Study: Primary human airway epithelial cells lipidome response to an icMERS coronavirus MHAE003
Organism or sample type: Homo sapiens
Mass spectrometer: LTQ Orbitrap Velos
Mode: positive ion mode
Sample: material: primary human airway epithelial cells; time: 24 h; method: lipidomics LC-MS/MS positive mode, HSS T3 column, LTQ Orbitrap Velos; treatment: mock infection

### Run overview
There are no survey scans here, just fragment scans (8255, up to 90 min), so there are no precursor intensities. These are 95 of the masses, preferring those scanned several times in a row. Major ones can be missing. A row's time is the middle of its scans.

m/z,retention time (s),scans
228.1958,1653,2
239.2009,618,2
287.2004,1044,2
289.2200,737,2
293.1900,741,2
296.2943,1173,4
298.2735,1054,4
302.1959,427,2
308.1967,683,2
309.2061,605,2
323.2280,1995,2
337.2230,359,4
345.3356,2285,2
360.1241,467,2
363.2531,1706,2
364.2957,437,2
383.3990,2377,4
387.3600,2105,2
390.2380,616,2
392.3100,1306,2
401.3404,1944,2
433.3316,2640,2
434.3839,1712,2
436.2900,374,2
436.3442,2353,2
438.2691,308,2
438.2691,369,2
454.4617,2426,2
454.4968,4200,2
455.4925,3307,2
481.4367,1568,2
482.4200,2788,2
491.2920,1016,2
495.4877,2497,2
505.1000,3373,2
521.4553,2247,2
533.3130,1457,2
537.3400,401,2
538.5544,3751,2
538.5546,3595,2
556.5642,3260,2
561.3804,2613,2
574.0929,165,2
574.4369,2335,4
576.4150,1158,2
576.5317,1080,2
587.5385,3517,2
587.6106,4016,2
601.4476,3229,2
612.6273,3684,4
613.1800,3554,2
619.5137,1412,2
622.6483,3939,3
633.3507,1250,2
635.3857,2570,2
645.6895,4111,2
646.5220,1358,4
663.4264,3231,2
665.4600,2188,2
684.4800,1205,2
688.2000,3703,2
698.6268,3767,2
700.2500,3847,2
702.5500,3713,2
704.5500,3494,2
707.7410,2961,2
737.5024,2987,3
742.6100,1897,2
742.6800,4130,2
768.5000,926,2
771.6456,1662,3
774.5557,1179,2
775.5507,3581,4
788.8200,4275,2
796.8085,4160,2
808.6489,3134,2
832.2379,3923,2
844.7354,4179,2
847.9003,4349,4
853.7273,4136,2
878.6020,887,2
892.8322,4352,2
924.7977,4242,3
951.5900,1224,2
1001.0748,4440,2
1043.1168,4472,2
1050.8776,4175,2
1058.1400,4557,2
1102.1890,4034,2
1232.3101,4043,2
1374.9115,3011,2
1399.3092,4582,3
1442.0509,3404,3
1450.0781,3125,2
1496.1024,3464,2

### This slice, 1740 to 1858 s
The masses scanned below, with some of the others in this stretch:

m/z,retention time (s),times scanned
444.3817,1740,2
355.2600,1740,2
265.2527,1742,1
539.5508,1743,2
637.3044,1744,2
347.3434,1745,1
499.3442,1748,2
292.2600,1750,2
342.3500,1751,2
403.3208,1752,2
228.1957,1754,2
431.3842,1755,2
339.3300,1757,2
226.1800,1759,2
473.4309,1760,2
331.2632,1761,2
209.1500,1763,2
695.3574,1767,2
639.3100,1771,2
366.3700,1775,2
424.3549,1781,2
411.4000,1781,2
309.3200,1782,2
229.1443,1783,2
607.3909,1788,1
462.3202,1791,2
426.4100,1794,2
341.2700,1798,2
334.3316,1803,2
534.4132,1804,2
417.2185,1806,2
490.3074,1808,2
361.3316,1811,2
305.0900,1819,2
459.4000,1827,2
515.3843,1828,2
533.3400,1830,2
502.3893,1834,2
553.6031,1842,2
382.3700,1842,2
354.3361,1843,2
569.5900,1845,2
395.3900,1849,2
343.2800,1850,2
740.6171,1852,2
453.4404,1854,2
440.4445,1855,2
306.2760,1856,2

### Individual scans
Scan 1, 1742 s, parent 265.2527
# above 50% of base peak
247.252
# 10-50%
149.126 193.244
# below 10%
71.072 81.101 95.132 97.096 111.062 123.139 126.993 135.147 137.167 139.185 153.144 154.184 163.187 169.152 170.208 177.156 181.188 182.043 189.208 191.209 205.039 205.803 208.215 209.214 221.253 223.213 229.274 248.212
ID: Ion formula probably C18H33O+. May be an in-source fragment. Much of the strong signal is not assigned to this ion.

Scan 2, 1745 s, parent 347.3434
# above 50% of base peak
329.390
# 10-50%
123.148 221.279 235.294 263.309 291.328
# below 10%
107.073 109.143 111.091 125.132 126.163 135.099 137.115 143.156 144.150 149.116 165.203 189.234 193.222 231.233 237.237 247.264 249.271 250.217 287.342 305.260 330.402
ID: Low-mass fragments fit 125.132 C9H17+. No formula scored well. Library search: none.

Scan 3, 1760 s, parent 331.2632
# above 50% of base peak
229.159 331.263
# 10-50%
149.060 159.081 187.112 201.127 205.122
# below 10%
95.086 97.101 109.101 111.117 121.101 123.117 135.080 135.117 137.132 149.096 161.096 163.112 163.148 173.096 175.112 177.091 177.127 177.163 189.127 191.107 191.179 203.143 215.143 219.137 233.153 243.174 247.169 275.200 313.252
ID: Composition C22H35O2+; not identified further. Confidence 0.98.
Peak formulas, by exact mass: 135.080: C9H11O+; 149.060: C9H9O2+; 159.081: C11H11O+; 173.096: C12H13O+; 175.112: C12H15O+; 177.091: C11H13O2+; 187.112: C13H15O+; 191.107: C12H15O2+; 201.127: C14H17O+; 205.122: C13H17O2+; 229.159: C16H21O+; 247.169: C16H23O2+; 331.263: C22H35O2+ (precursor)

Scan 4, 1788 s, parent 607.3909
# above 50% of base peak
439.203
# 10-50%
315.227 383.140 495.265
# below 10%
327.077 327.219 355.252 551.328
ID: Ion C38H56O4P+, likely [M+H]+ of C38H55O4P; structure open. Confidence 0.96.
Peak formulas, by exact mass: 327.077: C18H16O4P+; 383.140: C22H24O4P+; 439.203: C26H32O4P+; 495.265: C30H40O4P+
Structure candidates for C38H55O4P [M+H]+, most likely first: CC(C)(C)c1ccc(OP(=O)(Oc2ccc(C(C)(C)C)cc2C(C)(C)C)Oc2ccc(C(C)(C)C)cc2C(C)(C)C)cc1 (in silico): 0.16; (2-tert-butylphenyl) bis(2,4-ditert-butylphenyl) phosphate, CC(C)(C)c1ccc(OP(=O)(Oc2ccccc2C(C)(C)C)Oc2ccc(C(C)(C)C)cc2C(C)(C)C)c(C(C)(C)C)c1: 0.05; not listed: 0.79

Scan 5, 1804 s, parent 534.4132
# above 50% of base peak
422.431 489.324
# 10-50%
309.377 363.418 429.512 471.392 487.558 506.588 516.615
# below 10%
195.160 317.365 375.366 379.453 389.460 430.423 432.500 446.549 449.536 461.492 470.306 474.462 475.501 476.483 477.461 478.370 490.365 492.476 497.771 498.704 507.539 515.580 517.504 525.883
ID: Ion formula probably C30H57NNaO5+. This scan alone may not settle the call.

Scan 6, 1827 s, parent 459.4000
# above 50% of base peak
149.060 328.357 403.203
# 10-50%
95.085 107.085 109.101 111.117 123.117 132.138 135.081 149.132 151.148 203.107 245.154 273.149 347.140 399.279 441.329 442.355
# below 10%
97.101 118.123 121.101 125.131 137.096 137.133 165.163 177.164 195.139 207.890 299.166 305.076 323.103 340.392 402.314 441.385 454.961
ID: Low-mass fragments fit 165.163 C12H21+, 151.148 C11H19+, 149.132 C11H17+, 137.133 C10H17+, 135.081 C9H11O+, 132.138 C7H18NO+, 125.131 C9H17+, 123.117 C9H15+, 121.101 C9H13+, 118.123 C6H16NO+, 111.117 C8H15+, 109.101 C8H13+, 107.085 C8H11+, 97.101 C7H13+, 95.085 C7H11+. No formula scored well. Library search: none.

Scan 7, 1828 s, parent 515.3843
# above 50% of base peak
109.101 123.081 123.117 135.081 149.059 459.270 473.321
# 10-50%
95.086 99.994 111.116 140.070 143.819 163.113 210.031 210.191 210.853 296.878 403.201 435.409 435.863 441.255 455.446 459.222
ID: Low-mass fragments fit 163.113 C11H15O+, 135.081 C9H11O+, 123.117 C9H15+, 111.116 C8H15+, 109.101 C8H13+, 95.086 C7H11+. No formula scored well. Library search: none.

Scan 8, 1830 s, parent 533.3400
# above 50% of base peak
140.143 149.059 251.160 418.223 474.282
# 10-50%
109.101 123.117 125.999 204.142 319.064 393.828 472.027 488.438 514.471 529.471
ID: Low-mass fragments fit 140.143 C9H18N+, 123.117 C9H15+, 109.101 C8H13+. No formula scored well. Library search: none.

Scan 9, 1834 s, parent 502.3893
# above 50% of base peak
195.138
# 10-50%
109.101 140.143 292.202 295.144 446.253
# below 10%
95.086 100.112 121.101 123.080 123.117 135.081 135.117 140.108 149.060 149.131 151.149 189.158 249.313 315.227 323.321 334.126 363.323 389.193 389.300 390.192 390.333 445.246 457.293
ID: Tentative formulas, best first: C31H52NO4+, score 0.62. Under C31H52NO4+: peaks explained: 363.323 C24H43O2+, 195.138 C12H19O2+, 151.149 C11H19+, 149.060 C9H9O2+, 140.143 C9H18N+, 135.117 C10H15+, 135.081 C9H11O+, 123.117 C9H15+, 123.080 C8H11O+, 121.101 C9H13+, 109.101 C8H13+, 100.112 C6H14N+, 95.086 C7H11+. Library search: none.

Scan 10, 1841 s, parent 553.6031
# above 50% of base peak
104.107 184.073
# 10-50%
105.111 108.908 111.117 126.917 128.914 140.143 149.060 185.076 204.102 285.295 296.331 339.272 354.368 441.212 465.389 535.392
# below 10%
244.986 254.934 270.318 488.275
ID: Low-mass fragments fit 140.143 C9H18N+, 111.117 C8H15+, 104.107 C5H14NO+. Often a marker: 104.107 (choline); isomers are possible. No formula scored well. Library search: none.

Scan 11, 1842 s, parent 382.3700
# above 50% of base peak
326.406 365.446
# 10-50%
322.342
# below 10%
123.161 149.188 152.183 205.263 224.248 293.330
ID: Composition C24H48NO2+; not identified further. This scan alone may not settle the call. Much of the strong signal is not assigned to this ion.

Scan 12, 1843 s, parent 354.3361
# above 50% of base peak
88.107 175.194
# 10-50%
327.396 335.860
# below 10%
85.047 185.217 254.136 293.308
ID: Ion formula probably C22H44NO2+. Much of the strong signal is not assigned to this ion.

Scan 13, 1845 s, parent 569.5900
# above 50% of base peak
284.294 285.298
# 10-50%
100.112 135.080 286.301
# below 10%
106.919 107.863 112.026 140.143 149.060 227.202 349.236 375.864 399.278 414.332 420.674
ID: The ion at 285.298 would be the monomer if this is a proton-bound dimer. Low-mass fragments fit 140.143 C9H18N+, 100.112 C6H14N+. No formula scored well. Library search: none.

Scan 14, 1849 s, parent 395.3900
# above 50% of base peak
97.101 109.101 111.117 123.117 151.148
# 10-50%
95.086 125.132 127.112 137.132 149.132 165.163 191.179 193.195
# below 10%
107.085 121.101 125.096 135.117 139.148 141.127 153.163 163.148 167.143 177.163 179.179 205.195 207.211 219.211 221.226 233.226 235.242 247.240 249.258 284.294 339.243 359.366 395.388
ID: Ion C26H51O2+, likely [M+H]+ of C26H50O2; structure open. Confidence 0.80.
Peak formulas, by exact mass: 95.086: C7H11+; 97.101: C7H13+; 109.101: C8H13+; 111.117: C8H15+; 121.101: C9H13+; 123.117: C9H15+; 125.132: C9H17+; 127.112: C8H15O+; 135.117: C10H15+; 137.132: C10H17+; 139.148: C10H19+; 149.132: C11H17+; 151.148: C11H19+; 163.148: C12H19+; 165.163: C12H21+; 177.163: C13H21+; 179.179: C13H23+; 191.179: C14H23+; 193.195: C14H25+; 235.242: C17H31+; 395.388: C26H51O2+ (precursor)

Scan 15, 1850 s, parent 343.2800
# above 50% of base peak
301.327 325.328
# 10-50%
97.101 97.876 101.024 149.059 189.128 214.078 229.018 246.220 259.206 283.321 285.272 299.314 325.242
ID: Low-mass fragments fit 101.024 C4H5O3+, 97.101 C7H13+. No formula scored well. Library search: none.

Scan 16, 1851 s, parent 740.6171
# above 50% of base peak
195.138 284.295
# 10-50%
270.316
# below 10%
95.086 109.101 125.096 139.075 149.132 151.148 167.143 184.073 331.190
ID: Tentative formulas, best first: C47H82NO5+, score 0.59. Top candidate: [M+NH4]+ of C47H78O5. Under C47H82NO5+: fragments: 284.295 C18H38NO+, 270.316 C18H40N+, 195.138 C12H19O2+, 151.148 C11H19+, 149.132 C11H17+, 139.075 C8H11O2+, 109.101 C8H13+. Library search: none.

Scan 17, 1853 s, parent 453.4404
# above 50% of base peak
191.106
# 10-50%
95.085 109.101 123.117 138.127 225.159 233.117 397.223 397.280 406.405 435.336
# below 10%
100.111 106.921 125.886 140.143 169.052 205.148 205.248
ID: Ion formula probably C28H57N2O2+. This ion alone may not settle the call.

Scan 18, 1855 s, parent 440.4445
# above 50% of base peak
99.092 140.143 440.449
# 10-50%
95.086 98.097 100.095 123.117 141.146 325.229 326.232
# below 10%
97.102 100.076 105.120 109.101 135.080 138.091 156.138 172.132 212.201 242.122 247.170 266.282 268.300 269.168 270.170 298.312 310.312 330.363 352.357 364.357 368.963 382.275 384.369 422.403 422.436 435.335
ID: Ion formula probably C28H58NO2+. This scan alone may not settle the call.

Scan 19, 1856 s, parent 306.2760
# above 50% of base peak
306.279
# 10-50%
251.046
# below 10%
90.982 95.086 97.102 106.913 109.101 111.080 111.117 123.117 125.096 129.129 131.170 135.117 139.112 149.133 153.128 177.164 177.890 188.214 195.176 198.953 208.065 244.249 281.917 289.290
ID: Ion formula probably C20H36NO+. Confidence 0.69.
Peak formulas, by exact mass: 95.086: C7H11+; 97.102: C7H13+; 109.101: C8H13+; 111.080: C7H11O+; 111.117: C8H15+; 123.117: C9H15+; 125.096: C8H13O+; 135.117: C10H15+; 139.112: C9H15O+; 149.133: C11H17+; 153.128: C10H17O+; 177.164: C13H21+; 306.279: C20H36NO+ (precursor)

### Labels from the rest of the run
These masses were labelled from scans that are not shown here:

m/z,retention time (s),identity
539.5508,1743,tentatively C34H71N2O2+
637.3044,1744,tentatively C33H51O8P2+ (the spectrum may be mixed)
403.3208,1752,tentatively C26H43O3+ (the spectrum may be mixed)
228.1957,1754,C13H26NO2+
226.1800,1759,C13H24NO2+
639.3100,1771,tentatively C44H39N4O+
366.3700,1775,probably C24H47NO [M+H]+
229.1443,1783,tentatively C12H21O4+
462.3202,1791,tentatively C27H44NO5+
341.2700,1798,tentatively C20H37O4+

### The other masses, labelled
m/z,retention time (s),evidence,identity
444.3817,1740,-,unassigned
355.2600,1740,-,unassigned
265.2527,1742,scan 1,tentatively C18H33O+ (the spectrum may be mixed)
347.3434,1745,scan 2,unassigned
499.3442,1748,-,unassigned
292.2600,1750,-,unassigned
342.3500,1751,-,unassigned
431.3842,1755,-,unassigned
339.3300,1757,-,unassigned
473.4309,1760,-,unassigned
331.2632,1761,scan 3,C22H35O2+
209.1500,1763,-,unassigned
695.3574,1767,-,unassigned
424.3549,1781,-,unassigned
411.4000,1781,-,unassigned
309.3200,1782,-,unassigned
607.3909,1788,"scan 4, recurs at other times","probably C38H55O4P [M+H]+ (perhaps background, or a peak's tail)"
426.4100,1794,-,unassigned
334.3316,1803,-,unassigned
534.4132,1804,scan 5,tentatively C30H57NNaO5+
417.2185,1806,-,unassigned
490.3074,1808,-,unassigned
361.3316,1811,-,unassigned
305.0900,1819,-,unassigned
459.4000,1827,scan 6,unassigned
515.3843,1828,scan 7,unassigned
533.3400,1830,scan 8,unassigned
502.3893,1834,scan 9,unassigned
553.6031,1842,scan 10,unassigned
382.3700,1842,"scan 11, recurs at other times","probably C24H48NO2+ (the spectrum may be mixed) (perhaps background, or a peak's tail)"
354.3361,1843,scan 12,tentatively C22H44NO2+ (the spectrum may be mixed)
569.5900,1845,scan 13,unassigned
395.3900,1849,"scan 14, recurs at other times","probably C26H50O2 [M+H]+ (perhaps background, or a peak's tail)"
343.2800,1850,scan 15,unassigned
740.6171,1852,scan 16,unassigned
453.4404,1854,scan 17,tentatively C28H57N2O2+
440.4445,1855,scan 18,tentatively C28H58NO2+
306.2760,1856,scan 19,tentatively C20H36NO+